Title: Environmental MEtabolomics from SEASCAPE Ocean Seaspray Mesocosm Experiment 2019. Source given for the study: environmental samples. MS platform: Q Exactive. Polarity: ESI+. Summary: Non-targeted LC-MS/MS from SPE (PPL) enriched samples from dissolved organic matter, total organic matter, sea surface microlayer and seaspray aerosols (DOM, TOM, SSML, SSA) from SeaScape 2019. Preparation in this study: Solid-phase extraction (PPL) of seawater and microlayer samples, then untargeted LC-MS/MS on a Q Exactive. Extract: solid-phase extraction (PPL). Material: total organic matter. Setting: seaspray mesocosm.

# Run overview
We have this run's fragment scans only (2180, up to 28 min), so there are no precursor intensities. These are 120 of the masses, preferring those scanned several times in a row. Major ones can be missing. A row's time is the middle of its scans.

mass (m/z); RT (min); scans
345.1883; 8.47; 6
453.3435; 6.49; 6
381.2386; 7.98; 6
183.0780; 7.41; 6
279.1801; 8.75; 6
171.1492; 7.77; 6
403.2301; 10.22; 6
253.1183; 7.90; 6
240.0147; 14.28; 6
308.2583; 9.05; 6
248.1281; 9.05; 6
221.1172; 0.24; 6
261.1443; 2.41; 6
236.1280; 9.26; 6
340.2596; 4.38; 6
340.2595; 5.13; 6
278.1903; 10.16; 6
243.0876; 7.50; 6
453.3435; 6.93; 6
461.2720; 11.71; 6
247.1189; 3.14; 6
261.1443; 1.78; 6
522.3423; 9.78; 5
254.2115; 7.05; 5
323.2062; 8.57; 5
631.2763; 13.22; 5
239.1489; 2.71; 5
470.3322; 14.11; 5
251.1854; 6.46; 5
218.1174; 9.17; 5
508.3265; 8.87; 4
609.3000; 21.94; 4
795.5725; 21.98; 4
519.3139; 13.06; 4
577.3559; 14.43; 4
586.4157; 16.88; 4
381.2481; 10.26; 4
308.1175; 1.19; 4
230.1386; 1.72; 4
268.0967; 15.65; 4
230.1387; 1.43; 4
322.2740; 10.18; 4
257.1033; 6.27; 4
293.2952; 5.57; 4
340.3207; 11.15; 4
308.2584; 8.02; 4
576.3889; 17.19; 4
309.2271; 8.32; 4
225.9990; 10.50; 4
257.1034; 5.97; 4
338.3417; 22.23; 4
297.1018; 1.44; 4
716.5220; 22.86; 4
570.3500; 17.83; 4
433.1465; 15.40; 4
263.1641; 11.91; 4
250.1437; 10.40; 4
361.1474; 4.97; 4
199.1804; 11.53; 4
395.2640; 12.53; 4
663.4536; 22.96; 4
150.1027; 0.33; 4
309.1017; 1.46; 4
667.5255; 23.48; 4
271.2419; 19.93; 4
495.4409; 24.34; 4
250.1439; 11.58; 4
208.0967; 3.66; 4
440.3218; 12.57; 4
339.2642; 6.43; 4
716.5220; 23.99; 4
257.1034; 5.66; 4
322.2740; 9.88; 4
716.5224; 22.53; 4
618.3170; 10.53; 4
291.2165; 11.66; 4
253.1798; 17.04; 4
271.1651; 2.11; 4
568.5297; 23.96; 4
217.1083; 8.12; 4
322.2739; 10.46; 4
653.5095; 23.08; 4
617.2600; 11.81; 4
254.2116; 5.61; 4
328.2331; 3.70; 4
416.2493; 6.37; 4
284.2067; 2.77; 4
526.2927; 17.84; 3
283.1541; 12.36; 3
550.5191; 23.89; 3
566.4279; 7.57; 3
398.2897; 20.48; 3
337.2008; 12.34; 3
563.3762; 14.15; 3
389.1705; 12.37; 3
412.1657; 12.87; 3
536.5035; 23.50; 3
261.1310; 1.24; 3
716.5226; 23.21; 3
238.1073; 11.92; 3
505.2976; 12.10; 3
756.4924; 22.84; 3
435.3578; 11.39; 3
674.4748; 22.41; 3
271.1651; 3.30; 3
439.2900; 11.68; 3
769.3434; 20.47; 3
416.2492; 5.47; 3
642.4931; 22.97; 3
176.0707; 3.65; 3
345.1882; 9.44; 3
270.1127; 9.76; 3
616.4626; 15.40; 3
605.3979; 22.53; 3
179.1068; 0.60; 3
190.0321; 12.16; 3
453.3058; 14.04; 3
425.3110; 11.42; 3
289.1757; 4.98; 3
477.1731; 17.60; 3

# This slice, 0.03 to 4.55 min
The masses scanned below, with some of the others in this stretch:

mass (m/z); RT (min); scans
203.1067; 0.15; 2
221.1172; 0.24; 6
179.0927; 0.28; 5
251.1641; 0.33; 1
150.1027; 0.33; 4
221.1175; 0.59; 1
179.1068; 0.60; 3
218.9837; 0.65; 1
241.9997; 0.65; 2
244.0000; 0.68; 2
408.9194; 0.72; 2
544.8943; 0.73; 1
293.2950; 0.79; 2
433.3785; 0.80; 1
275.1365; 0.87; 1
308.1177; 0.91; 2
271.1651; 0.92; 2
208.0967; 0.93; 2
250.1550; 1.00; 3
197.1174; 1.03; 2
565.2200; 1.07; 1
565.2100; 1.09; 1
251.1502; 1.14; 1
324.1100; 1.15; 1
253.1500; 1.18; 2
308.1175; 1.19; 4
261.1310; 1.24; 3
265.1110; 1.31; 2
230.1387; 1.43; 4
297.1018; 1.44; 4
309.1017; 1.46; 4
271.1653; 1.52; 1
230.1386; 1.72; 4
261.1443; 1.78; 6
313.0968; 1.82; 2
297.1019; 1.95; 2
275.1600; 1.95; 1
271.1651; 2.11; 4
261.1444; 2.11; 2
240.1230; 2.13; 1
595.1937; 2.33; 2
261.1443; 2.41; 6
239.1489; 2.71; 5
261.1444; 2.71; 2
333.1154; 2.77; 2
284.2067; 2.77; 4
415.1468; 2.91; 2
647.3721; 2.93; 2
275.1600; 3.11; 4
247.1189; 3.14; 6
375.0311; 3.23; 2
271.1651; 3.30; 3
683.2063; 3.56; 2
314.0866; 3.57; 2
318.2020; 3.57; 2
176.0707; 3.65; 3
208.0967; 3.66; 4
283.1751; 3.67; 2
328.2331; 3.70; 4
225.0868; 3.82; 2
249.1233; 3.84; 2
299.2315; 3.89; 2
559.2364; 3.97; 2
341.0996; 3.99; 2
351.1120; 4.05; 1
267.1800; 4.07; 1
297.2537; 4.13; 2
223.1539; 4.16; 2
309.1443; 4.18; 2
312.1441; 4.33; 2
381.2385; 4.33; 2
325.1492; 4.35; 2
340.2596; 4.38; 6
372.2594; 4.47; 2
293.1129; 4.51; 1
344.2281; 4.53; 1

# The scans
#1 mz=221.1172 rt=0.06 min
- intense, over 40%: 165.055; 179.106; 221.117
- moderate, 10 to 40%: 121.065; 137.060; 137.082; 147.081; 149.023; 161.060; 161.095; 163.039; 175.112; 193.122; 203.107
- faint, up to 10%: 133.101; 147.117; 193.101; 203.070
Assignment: Likely formula C13H16O3 ([M+H]+, ion C13H17O3+).
Annotated peaks: 121.065 C8H9O+; 133.101 C10H13+ loss of C3H4O3; 137.060 C8H9O2+ loss of C5H8O; 147.081 C10H11O+ loss of C3H6O2; 147.117 C11H15+ loss of C2H2O3; 149.023 C8H5O3+ loss of C5H12; 161.060 C10H9O2+ loss of C3H8O; 161.095 C11H13O+ loss of C2H4O2; 163.039 C9H7O3+ loss of C4H10; 165.055 C9H9O3+ loss of C4H8; 175.112 C12H15O+ loss of CH2O2; 179.106 C11H15O2+ loss of C2H2O; 193.122 C12H17O2+ loss of CO; 203.107 C13H15O2+ loss of H2O; 221.117 C13H17O3+ precursor

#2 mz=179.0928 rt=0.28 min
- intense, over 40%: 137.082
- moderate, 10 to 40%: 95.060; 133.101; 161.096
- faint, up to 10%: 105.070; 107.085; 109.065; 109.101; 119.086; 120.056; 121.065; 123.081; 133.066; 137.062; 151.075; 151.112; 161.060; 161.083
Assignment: Tentative composition C8H11N4O+.
Annotated peaks: 95.060 C5H7N2+ loss of C3H4N2O; 137.082 C6H9N4+ loss of C2H2O

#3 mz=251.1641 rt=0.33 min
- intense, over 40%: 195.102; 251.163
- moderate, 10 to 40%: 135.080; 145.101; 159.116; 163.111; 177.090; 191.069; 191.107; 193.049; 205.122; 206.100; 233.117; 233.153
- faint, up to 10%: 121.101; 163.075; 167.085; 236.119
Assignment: Likely formula C15H22O3 ([M+H]+, ion C15H23O3+).
Annotated peaks: 121.101 C9H13+; 135.080 C9H11O+; 145.101 C11H13+; 159.116 C12H15+ loss of C3H8O3; 163.075 C10H11O2+ loss of C5H12O; 163.111 C11H15O+ loss of C4H8O2; 167.085 C13H11+; 177.090 C11H13O2+ loss of C4H10O; 191.107 C12H15O2+ loss of C3H8O; 195.102 C11H15O3+ loss of C4H8; 205.122 C13H17O2+ loss of C2H6O; 233.153 C15H21O2+ loss of H2O; 251.163 C15H23O3+ precursor

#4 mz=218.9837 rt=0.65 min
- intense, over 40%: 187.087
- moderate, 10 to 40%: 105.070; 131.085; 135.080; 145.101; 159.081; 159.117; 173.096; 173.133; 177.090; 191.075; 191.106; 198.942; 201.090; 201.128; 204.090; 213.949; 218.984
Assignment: Reads as inorganic or metal-containing ion. A better scan would help confirm this.

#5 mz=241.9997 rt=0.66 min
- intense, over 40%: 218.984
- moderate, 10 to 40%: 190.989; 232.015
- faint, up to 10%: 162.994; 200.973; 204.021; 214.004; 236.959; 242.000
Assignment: Reads as inorganic or metal-containing ion.

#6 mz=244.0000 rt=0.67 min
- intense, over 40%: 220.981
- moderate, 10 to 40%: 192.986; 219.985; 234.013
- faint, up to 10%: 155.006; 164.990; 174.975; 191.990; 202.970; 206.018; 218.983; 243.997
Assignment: Reads as inorganic or metal-containing ion.

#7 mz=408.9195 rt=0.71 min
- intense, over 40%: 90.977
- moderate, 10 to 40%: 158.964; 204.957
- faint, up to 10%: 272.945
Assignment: Reads as inorganic or metal-containing ion.

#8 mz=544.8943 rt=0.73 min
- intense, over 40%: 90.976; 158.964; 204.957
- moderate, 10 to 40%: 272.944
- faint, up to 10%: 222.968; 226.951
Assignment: Reads as inorganic or metal-containing ion.

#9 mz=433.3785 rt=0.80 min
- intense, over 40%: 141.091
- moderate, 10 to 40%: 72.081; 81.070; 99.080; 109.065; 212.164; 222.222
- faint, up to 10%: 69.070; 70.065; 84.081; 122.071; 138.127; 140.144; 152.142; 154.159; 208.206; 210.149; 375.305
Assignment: Tentative composition C27H49N2O2+.
Annotated peaks: 69.070 C5H9+; 72.081 C4H10N+; 81.070 C6H9+; 99.080 C6H11O+; 109.065 C7H9O+; 138.127 C9H16N+; 141.091 C8H13O2+; 154.159 C10H20N+; 210.149 C12H20NO2+; 212.164 C12H22NO2+; 222.222 C15H28N+

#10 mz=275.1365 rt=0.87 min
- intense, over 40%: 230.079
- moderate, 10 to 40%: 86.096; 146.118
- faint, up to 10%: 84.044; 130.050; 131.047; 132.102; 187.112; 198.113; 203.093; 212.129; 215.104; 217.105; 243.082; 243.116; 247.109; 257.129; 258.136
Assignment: Neutral losses: C2H7N to 230.079. Low-mass fragments fit 146.118 C7H16NO2+, 86.096 C5H12N+, 84.044 C4H6NO+. Possible markers: 86.096 (leucine or isoleucine immonium). Candidate ion formulas, none certain: C8H24N2O6P+, score 0.26. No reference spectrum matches.

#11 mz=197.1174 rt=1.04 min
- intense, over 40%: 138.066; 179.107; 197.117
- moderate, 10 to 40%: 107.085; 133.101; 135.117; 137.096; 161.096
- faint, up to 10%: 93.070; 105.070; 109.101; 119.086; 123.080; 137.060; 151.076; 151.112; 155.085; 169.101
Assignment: The ion is C11H17O3+. Likely class: Benzofurans.
Annotated peaks: 107.085 C8H11+ loss of C3H6O3; 119.086 C9H11+ loss of C2H6O3; 123.080 C8H11O+ loss of C3H6O2; 133.101 C10H13+ loss of CH2O2 + H2O; 135.117 C10H15+ loss of CH2O3; 137.060 C8H9O2+ loss of C3H8O; 137.096 C9H13O+ loss of C2H4O2; 151.076 C9H11O2+ loss of C2H6O; 151.112 C10H15O+ loss of CH2O2; 161.096 C11H13O+ loss of 2 H2O; 179.107 C11H15O2+ loss of H2O; 197.117 C11H17O3+ precursor

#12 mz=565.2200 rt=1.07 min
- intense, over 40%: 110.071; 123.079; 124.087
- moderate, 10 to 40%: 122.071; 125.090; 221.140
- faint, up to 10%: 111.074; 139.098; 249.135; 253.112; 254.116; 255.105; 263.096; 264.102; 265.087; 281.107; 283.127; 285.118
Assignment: Low-mass fragments fit 124.087 C6H10N3+, 122.071 C6H8N3+, 110.071 C5H8N3+. Possible markers: 110.071 (histidine immonium). No confident formula. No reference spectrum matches.

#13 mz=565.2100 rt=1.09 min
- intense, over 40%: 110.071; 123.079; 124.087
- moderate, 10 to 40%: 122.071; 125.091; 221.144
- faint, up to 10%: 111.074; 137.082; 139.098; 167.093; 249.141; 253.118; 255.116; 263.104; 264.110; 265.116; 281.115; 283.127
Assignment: Low-mass fragments fit 124.087 C6H10N3+, 122.071 C6H8N3+, 110.071 C5H8N3+. Possible markers: 110.071 (histidine immonium). No confident formula. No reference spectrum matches.

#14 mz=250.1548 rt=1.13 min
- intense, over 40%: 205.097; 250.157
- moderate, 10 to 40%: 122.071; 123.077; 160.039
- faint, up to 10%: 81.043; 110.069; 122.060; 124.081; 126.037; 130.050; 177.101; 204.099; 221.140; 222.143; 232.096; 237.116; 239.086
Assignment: Neutral losses: C2H7N to 205.097. Low-mass fragments fit 122.071 C6H8N3+. Candidate ion formulas, none certain: C13H20N3O2+, score 0.15. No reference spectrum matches.

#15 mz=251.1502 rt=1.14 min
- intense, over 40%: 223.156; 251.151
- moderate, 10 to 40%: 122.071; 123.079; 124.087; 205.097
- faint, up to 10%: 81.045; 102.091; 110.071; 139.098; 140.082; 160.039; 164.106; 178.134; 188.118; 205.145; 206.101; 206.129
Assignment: Likely formula C12H18N4O2 ([M+H]+, ion C12H19N4O2+). Likely class: Diazines.
Annotated peaks: 81.045 C4H5N2+; 102.091 C5H12NO+; 122.071 C6H8N3+; 123.079 C6H9N3+•; 124.087 C6H10N3+; 205.097 C11H13N2O2+ loss of CH6N2; 206.129 C11H16N3O+ loss of CH3NO; 223.156 C11H19N4O+ loss of CO; 251.151 C12H19N4O2+ precursor
Chance of each structure for C12H18N4O2 [M+H]+: CC(=CCCO)N(C=O)Cc1cnc(C)nc1N 30%; CCC(=O)C(C)N(C=O)Cc1cnc(C)nc1N (in silico) 6%; none of these 64%

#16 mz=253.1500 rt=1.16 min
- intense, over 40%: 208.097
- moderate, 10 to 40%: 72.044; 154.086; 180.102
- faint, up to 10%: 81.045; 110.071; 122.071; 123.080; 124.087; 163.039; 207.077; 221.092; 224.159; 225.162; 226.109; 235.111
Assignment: Low-mass fragments fit 122.071 C6H8N3+, 72.044 C3H6NO+. No confident formula. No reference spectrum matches.

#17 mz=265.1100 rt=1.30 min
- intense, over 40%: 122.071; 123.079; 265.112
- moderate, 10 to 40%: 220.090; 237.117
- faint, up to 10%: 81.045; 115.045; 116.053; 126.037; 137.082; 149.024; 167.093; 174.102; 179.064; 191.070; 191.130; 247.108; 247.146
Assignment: Low-mass fragments fit 174.102 C10H12N3+, 122.071 C6H8N3+. No confident formula. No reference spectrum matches.

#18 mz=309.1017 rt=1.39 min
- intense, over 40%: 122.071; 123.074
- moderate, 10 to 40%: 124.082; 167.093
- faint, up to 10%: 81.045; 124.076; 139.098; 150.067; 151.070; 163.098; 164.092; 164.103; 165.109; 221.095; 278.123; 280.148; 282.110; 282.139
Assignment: Likely formula C13H16N4O3S ([M+H]+, ion C13H17N4O3S+). A better scan would help confirm this.
Annotated peaks: 81.045 C4H5N2+; 122.071 C6H8N3+; 139.098 C6H11N4+; 150.067 C7H8N3O+; 167.093 C7H11N4O+
Chance of each structure for C13H16N4O3S [M+H]+: cycotiamine, CC(=C1CCOC(=O)S1)N(C=O)Cc1cnc(C)nc1N 47%; none of these 53%

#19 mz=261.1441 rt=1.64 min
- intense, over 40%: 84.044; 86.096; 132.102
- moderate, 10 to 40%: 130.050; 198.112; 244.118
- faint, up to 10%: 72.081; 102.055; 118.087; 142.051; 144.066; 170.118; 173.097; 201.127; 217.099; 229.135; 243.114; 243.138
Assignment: Putatively gamma-Glutamylleucine (C11H20N2O5, [M+H]+): CC(C)CC(N=C(O)CCC(N)C(=O)O)C(=O)O A positional isomer or stereoisomer could give the same spectrum.
Annotated peaks: 84.044 C4H6NO+; 86.096 C5H12N+; 102.055 C4H8NO2+; 130.050 C5H8NO3+; 132.102 C6H14NO2+; 142.051 C6H8NO3+; 170.118 C9H16NO2+ loss of C2H5NO3; 198.112 C10H16NO3+ loss of CH5NO2; 244.118 C11H18NO5+ loss of NH3

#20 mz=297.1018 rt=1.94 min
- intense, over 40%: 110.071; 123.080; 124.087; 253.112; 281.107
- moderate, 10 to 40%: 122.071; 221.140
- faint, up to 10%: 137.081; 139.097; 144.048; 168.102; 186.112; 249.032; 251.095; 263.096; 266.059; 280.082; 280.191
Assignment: The ion is C12H17N4O3S+. A better scan would help confirm this.
Annotated peaks: 110.071 C5H8N3+; 122.071 C6H8N3+; 123.080 C8H11O+; 124.087 C6H10N3+; 137.081 C6H9N4+; 139.097 C6H11N4+; 144.048 C6H10NOS+; 168.102 C9H14NO2+; 251.095 C11H15N4OS+ loss of CH2O2; 253.112 C11H17N4OS+ loss of CO2; 266.059 C11H12N3O3S+ loss of CH5N

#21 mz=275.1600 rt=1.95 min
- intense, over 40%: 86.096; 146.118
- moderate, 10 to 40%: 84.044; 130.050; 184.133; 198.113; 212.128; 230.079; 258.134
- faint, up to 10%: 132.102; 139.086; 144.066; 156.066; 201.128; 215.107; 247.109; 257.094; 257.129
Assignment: Level 3: related to the [M+H]+ ion of gamma-Glutamylleucine, CC(C)CC(N=C(O)CCC(N)C(=O)O)C(=O)O, with +CH2 (+14.0157 Da). 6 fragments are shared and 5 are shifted. Likely C12H22N2O5, observed as [M+H]+. Most simply one more CH2 (methylated form or homolog), position undetermined. The link is tentative.
Annotated peaks: 84.044 C4H6NO+; 86.096 C5H12N+; 130.050 C5H8NO3+; 132.102 C6H14NO2+; 144.066 C6H10NO3+; 146.118 C7H16NO2+; 156.066 C7H10NO3+; 184.133 C10H18NO2+ loss of C2H5NO3; 198.113 C10H16NO3+ loss of C2H7NO2; 212.128 C11H18NO3+ loss of CH5NO2; 258.134 C12H20NO5+ loss of NH3

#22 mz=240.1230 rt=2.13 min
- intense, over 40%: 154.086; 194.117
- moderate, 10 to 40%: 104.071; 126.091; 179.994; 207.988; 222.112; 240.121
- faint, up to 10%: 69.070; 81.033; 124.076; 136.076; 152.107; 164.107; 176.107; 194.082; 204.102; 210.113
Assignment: Likely formula C12H17NO4 ([M+H]+, ion C12H18NO4+).
Annotated peaks: 69.070 C5H9+; 81.033 C5H5O+; 104.071 C4H10NO2+; 124.076 C7H10NO+; 126.091 C7H12NO+; 136.076 C8H10NO+; 152.107 C9H14NO+ loss of C3H4O3; 154.086 C8H12NO2+ loss of C4H6O2; 164.107 C10H14NO+ loss of C2H4O3; 176.107 C11H14NO+ loss of CH2O2 + H2O; 194.082 C10H12NO3+ loss of C2H6O; 194.117 C11H16NO2+ loss of CH2O2; 204.102 C12H14NO2+ loss of 2 H2O; 210.113 C11H16NO3+ loss of CH2O; 222.112 C12H16NO3+ loss of H2O; 240.121 C12H18NO4+ precursor

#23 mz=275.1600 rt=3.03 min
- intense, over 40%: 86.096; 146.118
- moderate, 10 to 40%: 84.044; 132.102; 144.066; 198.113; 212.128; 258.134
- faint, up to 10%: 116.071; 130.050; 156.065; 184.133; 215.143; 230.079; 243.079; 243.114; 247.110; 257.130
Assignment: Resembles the [M+H]+ spectrum of gamma-Glutamylleucine (CC(C)CC(N=C(O)CCC(N)C(=O)O)C(=O)O, m/z 261.1445); the precursor differs by +CH2. 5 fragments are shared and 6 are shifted. Ion C12H23N2O5+, neutral C12H22N2O5. Suggests one more CH2 (methylated form or homolog). Treat the relationship as a lead only.
Annotated peaks: 84.044 C4H6NO+; 86.096 C5H12N+; 116.071 C5H10NO2+; 130.050 C5H8NO3+; 132.102 C6H14NO2+; 144.066 C6H10NO3+; 146.118 C7H16NO2+; 156.065 C7H10NO3+; 184.133 C10H18NO2+ loss of C2H5NO3; 198.113 C10H16NO3+ loss of C2H7NO2; 212.128 C11H18NO3+ loss of CH5NO2; 258.134 C12H20NO5+ loss of NH3

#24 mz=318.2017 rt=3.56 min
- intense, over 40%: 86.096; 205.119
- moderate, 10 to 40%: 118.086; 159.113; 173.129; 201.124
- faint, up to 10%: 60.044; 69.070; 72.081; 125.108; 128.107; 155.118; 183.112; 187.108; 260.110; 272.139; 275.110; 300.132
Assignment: Likely formula C14H27N3O5 ([M+H]+, ion C14H28N3O5+).
Annotated peaks: 72.081 C4H10N+; 86.096 C5H12N+; 118.086 C5H12NO2+; 159.113 C7H15N2O2+; 173.129 C8H17N2O2+; 187.108 C8H15N2O3+; 201.124 C9H17N2O3+; 205.119 C8H17N2O4+
Chance of each structure for C14H27N3O5 [M+H]+: Ile-Ser-Val, CCC(C)C(N)C(=O)NC(CO)C(=O)NC(C(=O)O)C(C)C 44%; none of these 56%

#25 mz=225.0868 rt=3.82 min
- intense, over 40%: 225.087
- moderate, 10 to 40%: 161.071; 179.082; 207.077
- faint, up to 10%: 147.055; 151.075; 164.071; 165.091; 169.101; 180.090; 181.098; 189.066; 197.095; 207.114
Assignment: Likely formula C10H12N2O4 ([M+H]+, ion C10H13N2O4+).
Annotated peaks: 147.055 C8H7N2O+ loss of C2H6O3; 161.071 C9H9N2O+ loss of CH2O2 + H2O; 164.071 C9H10NO2+ loss of CH3NO2; 179.082 C9H11N2O2+ loss of CH2O2; 180.090 C9H12N2O2+•; 181.098 C9H13N2O2+ loss of CO2; 189.066 C10H9N2O2+ loss of 2 H2O; 207.077 C10H11N2O3+ loss of H2O; 225.087 C10H13N2O4+ precursor
Chance of each structure for C10H12N2O4 [M+H]+: 3-[5-(2-carboxyethyl)pyrazin-2-yl]propanoic acid, O=C(O)CCc1cnc(CCC(=O)O)cn1 23%; none of these 77%

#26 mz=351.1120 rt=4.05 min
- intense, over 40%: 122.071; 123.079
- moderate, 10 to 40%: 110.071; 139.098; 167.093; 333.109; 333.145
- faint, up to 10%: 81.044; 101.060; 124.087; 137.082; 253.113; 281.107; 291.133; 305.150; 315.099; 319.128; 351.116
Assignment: Tentative composition C15H19N4O4S+.
Annotated peaks: 81.044 C4H5N2+; 110.071 C5H8N3+; 122.071 C6H8N3+; 123.079 C6H9N3+•; 124.087 C6H10N3+; 137.082 C6H9N4+; 139.098 C6H11N4+; 167.093 C7H11N4O+; 253.113 C11H17N4OS+ loss of C4H2O3

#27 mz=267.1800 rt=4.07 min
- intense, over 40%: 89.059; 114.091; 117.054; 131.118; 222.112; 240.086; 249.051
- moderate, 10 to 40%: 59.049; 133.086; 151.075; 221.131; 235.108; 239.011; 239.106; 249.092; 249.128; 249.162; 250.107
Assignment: Low-mass fragments fit 133.086 C6H13O3+, 131.118 C6H15N2O+, 114.091 C6H12NO+, 89.059 C4H9O2+, 59.049 C3H7O+. Possible markers: 133.086 (polyethylene glycol unit), 89.059 (polyethylene glycol unit). No confident formula. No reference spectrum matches.

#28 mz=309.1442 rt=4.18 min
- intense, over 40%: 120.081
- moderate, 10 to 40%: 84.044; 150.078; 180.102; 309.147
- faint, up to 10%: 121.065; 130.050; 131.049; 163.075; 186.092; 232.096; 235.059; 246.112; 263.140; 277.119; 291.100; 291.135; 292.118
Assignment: Likely formula C15H20N2O5 ([M+H]+, ion C15H21N2O5+). Likely class: Carboxylic acids and derivatives.
Annotated peaks: 84.044 C4H6NO+; 120.081 C8H10N+; 121.065 C8H9O+; 130.050 C5H8NO3+; 131.049 C9H7O+; 163.075 C10H11O2+; 180.102 C10H14NO2+; 186.092 C12H12NO+; 232.096 C13H14NO3+ loss of C2H7NO2; 235.059 C12H11O5+ loss of C3H10N2; 246.112 C14H16NO3+ loss of CH5NO2; 277.119 C14H17N2O4+ loss of CH4O; 292.118 C15H18NO5+ loss of NH3; 309.147 C15H21N2O5+ precursor
Chance of each structure for C15H20N2O5 [M+H]+: COC(=O)C(Cc1ccccc1)NC(=O)CCC(N)C(=O)O (in silico) 23%; none of these 77%

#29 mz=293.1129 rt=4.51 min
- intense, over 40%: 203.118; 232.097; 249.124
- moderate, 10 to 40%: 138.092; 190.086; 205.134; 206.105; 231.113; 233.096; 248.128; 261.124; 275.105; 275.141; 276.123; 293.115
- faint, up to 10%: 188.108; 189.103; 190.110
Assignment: Tentative composition C14H17N2O5+. This spectrum alone may not be enough to confirm it.
Annotated peaks: 138.092 C8H12NO+; 190.086 C11H12NO2+; 203.118 C12H15N2O+ loss of C2H2O4; 205.134 C12H17N2O+ loss of C2O4; 206.105 C11H14N2O2+•; 231.113 C13H15N2O2+ loss of CH2O3; 232.097 C13H14NO3+ loss of CH3NO2; 249.124 C13H17N2O3+ loss of CO2; 293.115 C14H17N2O5+ precursor

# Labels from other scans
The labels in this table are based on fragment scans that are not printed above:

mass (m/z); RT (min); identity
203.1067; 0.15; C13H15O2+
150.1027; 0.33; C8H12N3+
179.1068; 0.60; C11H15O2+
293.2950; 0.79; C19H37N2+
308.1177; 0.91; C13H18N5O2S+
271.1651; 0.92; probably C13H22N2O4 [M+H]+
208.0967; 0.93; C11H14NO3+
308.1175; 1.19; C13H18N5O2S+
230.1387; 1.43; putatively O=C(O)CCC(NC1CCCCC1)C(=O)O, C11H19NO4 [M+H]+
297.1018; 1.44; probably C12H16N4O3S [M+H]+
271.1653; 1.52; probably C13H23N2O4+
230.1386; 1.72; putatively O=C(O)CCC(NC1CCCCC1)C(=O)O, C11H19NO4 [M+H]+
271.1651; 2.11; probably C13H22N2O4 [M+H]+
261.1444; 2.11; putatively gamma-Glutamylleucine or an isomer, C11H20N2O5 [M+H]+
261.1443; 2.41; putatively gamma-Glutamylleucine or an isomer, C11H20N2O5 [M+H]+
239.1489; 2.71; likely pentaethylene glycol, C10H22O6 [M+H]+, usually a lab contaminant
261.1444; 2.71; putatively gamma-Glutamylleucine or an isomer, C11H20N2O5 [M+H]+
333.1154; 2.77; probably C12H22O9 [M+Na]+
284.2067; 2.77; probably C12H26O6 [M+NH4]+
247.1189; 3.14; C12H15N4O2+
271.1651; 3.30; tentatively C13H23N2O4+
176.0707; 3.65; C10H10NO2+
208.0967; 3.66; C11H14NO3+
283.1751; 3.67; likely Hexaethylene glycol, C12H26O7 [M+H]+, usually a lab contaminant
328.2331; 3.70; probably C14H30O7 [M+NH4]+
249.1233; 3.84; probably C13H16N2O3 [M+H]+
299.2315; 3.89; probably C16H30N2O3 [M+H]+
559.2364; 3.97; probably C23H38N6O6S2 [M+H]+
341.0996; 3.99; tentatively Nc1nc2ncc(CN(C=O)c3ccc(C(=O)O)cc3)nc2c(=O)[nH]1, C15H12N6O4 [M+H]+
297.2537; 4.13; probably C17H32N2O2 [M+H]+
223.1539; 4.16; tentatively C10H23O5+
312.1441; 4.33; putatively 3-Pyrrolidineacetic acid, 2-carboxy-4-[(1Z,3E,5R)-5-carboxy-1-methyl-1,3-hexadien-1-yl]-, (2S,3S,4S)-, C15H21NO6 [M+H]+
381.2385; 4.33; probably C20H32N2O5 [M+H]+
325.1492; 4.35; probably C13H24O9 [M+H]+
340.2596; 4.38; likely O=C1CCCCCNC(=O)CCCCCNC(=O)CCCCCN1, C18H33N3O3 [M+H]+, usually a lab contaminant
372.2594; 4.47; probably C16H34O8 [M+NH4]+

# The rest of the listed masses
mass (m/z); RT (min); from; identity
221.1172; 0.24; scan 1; probably C13H16O3 [M+H]+
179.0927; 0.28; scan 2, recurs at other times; tentatively C8H11N4O+ (perhaps background, or a peak's tail)
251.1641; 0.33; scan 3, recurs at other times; probably C15H22O3 [M+H]+ (perhaps background, or a peak's tail)
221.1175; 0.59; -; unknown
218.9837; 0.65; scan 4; probably an inorganic or metal-containing ion
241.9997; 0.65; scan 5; probably an inorganic or metal-containing ion
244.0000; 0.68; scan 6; probably an inorganic or metal-containing ion
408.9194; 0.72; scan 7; probably an inorganic or metal-containing ion
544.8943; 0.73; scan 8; probably an inorganic or metal-containing ion
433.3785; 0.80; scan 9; tentatively C27H49N2O2+
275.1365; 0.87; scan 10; unknown
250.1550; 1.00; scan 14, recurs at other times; unknown (perhaps background, or a peak's tail)
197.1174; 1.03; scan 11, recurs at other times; C11H17O3+ (perhaps background, or a peak's tail)
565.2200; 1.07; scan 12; unknown
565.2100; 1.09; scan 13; unknown
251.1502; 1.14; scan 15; probably C12H18N4O2 [M+H]+
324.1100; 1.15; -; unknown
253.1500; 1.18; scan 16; unknown
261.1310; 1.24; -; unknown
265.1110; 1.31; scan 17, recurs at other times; unknown (perhaps background, or a peak's tail)
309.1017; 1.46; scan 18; probably C13H16N4O3S [M+H]+
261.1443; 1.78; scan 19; putatively gamma-Glutamylleucine or an isomer, C11H20N2O5 [M+H]+
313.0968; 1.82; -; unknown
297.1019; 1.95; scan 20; probably C12H17N4O3S+
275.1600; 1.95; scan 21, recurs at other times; probably C12H22N2O5 [M+H]+ (perhaps background, or a peak's tail)
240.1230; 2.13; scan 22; probably C12H17NO4 [M+H]+
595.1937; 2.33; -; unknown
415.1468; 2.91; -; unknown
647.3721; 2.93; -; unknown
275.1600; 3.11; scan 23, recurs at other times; probably C12H22N2O5 [M+H]+ (perhaps background, or a peak's tail)
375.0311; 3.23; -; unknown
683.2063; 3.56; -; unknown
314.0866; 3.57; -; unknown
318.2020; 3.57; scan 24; probably C14H27N3O5 [M+H]+
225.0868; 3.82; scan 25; probably C10H12N2O4 [M+H]+
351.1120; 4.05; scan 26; tentatively C15H19N4O4S+
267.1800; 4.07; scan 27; unknown
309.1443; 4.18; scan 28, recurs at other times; probably C15H20N2O5 [M+H]+ (perhaps background, or a peak's tail)
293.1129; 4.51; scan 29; tentatively C14H17N2O5+
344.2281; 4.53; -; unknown